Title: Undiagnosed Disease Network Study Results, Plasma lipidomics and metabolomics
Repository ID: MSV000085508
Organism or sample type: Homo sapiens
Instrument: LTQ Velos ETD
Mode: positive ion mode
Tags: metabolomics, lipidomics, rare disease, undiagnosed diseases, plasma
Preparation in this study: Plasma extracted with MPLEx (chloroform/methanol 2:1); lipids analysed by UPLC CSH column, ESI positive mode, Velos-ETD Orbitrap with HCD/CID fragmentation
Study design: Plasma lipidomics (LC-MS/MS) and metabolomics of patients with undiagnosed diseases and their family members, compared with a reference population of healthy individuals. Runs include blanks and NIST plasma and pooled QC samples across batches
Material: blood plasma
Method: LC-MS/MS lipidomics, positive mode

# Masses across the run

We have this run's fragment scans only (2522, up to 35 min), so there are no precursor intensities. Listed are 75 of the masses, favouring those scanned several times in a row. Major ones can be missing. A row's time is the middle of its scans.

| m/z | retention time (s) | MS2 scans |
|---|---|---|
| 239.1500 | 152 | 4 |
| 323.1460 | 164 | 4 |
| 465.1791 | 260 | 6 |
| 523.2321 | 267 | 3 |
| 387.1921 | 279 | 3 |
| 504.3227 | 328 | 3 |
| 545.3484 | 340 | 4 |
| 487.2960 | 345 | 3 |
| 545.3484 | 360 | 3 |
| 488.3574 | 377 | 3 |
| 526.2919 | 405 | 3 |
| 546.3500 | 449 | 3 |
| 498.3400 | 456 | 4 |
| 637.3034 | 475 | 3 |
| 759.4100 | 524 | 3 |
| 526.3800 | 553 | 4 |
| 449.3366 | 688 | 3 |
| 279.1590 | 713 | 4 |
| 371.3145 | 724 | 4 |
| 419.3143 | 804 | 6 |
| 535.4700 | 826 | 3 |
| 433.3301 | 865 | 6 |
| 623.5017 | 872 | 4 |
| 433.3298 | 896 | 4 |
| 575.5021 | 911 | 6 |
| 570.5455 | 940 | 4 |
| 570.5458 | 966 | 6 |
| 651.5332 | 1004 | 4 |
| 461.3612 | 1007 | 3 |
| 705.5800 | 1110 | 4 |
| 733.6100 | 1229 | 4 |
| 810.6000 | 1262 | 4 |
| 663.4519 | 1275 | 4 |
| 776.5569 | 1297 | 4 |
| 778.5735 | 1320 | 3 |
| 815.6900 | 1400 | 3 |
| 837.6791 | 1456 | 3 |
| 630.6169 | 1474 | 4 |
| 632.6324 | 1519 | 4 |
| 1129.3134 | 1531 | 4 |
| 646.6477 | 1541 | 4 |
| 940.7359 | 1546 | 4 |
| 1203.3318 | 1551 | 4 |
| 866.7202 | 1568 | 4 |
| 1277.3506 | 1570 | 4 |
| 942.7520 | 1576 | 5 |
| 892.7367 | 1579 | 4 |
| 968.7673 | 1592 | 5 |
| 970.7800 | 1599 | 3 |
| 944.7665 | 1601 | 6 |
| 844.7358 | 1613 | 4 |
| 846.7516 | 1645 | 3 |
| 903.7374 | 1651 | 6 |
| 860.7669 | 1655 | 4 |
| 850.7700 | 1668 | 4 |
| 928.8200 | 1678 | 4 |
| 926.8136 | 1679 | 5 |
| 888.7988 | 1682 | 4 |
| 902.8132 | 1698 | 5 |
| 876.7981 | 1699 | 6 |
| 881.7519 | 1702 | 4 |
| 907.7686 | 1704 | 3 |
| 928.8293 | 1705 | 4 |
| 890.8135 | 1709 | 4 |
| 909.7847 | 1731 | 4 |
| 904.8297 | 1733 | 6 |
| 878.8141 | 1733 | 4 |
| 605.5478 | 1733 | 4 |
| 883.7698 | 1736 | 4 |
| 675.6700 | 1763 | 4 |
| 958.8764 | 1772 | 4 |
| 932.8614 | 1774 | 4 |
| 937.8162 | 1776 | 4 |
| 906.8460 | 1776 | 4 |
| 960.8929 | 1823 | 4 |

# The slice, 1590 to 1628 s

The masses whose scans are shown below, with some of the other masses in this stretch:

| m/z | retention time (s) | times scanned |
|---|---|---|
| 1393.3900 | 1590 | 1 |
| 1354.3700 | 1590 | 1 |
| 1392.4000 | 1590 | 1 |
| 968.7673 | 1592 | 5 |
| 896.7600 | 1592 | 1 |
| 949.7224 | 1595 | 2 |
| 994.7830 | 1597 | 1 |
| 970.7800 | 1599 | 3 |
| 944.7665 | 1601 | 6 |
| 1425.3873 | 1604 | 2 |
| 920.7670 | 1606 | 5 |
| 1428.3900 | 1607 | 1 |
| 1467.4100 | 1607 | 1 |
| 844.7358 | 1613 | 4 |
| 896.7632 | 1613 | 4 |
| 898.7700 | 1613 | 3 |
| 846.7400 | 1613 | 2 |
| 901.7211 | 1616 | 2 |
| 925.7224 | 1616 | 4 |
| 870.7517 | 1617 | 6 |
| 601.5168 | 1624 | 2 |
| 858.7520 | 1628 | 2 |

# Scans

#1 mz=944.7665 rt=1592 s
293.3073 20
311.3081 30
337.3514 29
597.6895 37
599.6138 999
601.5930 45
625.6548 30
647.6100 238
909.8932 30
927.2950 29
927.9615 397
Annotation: Ion formula probably C61H102NO6+. Estimated probability 0.83.
Assigned peaks:
599.6138 C42H79O+
601.5930 C41H77O2+
647.6100 C46H79O+

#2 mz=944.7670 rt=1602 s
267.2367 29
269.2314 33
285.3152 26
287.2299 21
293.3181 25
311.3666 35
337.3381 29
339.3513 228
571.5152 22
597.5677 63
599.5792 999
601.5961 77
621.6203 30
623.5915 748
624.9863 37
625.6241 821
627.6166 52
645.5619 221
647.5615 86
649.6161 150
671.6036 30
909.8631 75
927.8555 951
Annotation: Ion formula probably C61H102NO6+.

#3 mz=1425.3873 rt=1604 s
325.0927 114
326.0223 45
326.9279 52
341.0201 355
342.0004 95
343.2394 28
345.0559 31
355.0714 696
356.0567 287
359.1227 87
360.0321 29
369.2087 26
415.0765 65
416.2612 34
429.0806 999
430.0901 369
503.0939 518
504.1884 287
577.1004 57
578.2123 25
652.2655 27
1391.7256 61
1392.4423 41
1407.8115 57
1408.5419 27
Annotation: Reads as siloxane background ion. This scan alone may not settle the call. Estimated probability 0.93.

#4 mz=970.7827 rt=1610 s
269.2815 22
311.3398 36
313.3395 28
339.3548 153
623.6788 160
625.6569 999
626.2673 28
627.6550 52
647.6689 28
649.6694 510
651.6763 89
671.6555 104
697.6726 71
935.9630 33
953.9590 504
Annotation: Ion formula probably C63H104NO6+.

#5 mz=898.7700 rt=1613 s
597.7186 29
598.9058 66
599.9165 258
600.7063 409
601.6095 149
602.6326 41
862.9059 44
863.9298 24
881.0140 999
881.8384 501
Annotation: Ion formula probably C57H102NO6+. The selected precursor is its M+2 isotope peak.

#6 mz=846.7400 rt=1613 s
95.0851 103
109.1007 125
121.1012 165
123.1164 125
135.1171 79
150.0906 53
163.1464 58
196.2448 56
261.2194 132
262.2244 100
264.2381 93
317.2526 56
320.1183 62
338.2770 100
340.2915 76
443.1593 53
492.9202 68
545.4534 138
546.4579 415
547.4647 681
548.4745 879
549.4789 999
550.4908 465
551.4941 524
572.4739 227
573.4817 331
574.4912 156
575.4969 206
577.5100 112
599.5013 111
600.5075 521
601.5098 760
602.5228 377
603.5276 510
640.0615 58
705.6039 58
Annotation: Ion formula probably C53H98NO6+. The selected precursor is its M+2 isotope peak.

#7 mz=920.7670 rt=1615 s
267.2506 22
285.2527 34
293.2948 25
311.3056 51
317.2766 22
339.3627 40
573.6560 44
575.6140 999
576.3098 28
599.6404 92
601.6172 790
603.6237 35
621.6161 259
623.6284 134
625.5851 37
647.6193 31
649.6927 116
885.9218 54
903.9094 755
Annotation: Ion C59H102NO6+, likely [M+NH4]+ of C59H98O6; structure open.

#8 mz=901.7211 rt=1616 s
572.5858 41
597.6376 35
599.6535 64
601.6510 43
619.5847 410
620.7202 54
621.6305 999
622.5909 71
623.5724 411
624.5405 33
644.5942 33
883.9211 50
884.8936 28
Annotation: Ion C57H98NaO6+, likely [M+Na]+ of C57H98O6; structure open. This scan alone may not settle the call. Estimated probability 0.92.

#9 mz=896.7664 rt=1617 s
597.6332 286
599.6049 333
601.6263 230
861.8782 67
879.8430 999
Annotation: Elutes with scan 8, and the two masses fit one molecule, C57H98O6, as [M+Na]+ there and [M+NH4]+ here. So this ion is probably C57H102NO6+.

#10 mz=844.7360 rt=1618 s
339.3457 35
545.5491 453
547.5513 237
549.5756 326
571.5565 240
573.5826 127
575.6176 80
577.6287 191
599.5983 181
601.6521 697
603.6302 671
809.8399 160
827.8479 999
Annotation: Ion formula probably C53H98NO6+.

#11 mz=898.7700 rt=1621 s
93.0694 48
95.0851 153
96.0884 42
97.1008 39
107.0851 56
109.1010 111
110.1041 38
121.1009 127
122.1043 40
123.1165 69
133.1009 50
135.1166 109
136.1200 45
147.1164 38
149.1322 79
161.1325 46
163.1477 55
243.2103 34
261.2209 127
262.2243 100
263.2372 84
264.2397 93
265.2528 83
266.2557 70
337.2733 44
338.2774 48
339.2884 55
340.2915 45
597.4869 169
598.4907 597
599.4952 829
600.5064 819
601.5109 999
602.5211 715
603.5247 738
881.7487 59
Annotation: Composition C57H102NO6+; not identified further. The selected precursor is its M+2 isotope peak.

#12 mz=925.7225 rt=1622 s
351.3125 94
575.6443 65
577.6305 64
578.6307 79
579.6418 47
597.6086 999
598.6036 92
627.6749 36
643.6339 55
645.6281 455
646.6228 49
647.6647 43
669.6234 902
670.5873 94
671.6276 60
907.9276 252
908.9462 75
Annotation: Composition C59H98NaO6+; not identified further. This scan alone may not settle the call.

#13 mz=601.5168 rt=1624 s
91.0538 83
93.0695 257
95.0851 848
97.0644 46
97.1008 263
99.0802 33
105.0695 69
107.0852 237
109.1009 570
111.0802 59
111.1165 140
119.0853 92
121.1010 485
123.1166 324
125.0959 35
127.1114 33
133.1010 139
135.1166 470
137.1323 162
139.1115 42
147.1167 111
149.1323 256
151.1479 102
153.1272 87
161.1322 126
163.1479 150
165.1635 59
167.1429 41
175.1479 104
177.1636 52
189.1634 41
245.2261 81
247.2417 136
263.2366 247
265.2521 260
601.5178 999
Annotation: Ion formula probably C39H69O4+. Estimated probability 0.85.
Assigned peaks:
91.0538 C7H7+
93.0695 C7H9+
95.0851 C7H11+
97.0644 C6H9O+
97.1008 C7H13+
105.0695 C8H9+
107.0852 C8H11+
109.1009 C8H13+
111.0802 C7H11O+
111.1165 C8H15+
119.0853 C9H11+
121.1010 C9H13+
123.1166 C9H15+
125.0959 C8H13O+
133.1010 C10H13+
135.1166 C10H15+
137.1323 C10H17+
139.1115 C9H15O+
147.1167 C11H15+
149.1323 C11H17+
151.1479 C11H19+
153.1272 C10H17O+
161.1322 C12H17+
163.1479 C12H19+
165.1635 C12H21+
167.1429 C11H19O+
175.1479 C13H19+
177.1636 C13H21+
189.1634 C14H21+
245.2261 C18H29+
247.2417 C18H31+
263.2366 C18H31O+
265.2521 C18H33O+
601.5178 C39H69O4+ precursor

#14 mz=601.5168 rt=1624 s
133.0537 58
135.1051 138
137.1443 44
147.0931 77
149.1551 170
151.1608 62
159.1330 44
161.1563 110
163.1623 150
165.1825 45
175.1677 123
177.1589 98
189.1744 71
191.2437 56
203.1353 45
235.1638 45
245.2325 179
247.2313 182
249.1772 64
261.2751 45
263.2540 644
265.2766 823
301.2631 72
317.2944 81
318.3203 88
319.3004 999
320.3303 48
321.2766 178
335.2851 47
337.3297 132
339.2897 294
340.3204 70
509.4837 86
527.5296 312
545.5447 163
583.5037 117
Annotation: Ion formula probably C39H69O4+.

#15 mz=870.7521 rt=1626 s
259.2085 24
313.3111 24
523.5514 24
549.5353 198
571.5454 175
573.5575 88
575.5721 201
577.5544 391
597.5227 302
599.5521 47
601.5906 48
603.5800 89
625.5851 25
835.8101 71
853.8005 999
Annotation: Ion formula probably C55H100NO6+.

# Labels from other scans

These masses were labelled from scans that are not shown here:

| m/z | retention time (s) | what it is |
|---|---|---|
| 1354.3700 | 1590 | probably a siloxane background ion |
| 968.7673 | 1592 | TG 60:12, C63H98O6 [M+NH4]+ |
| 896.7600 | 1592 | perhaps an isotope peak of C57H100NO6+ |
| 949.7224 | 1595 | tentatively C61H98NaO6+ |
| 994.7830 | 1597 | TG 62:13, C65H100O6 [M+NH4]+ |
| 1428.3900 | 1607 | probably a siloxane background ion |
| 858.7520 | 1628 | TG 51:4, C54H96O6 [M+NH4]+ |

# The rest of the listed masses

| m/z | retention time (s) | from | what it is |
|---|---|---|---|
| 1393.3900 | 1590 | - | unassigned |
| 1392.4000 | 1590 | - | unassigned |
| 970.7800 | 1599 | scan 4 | tentatively C63H104NO6+ |
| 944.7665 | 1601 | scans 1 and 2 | tentatively C61H102NO6+ |
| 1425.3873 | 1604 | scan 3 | probably a siloxane background ion |
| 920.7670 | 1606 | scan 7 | probably C59H98O6 [M+NH4]+ |
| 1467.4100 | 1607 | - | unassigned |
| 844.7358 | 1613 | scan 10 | tentatively C53H98NO6+ |
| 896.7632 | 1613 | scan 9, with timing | probably [M+NH4]+ of the molecule that gives 901.7211 (C57H98O6) |
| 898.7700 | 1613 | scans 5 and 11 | perhaps an isotope peak of C57H102NO6+ |
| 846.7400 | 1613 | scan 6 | perhaps an isotope peak of C53H98NO6+ |
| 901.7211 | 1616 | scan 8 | probably C57H98O6 [M+Na]+ |
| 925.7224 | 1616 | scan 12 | probably C59H98NaO6+ |
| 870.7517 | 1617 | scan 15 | tentatively C55H100NO6+ |
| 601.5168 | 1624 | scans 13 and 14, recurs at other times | tentatively C39H69O4+ (perhaps background, or a peak's tail) |

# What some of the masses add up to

- At 1616 s, 2 masses probably come from one molecule, C57H98O6: 901.7211 [M+Na]+ and 896.7632 [M+NH4]+.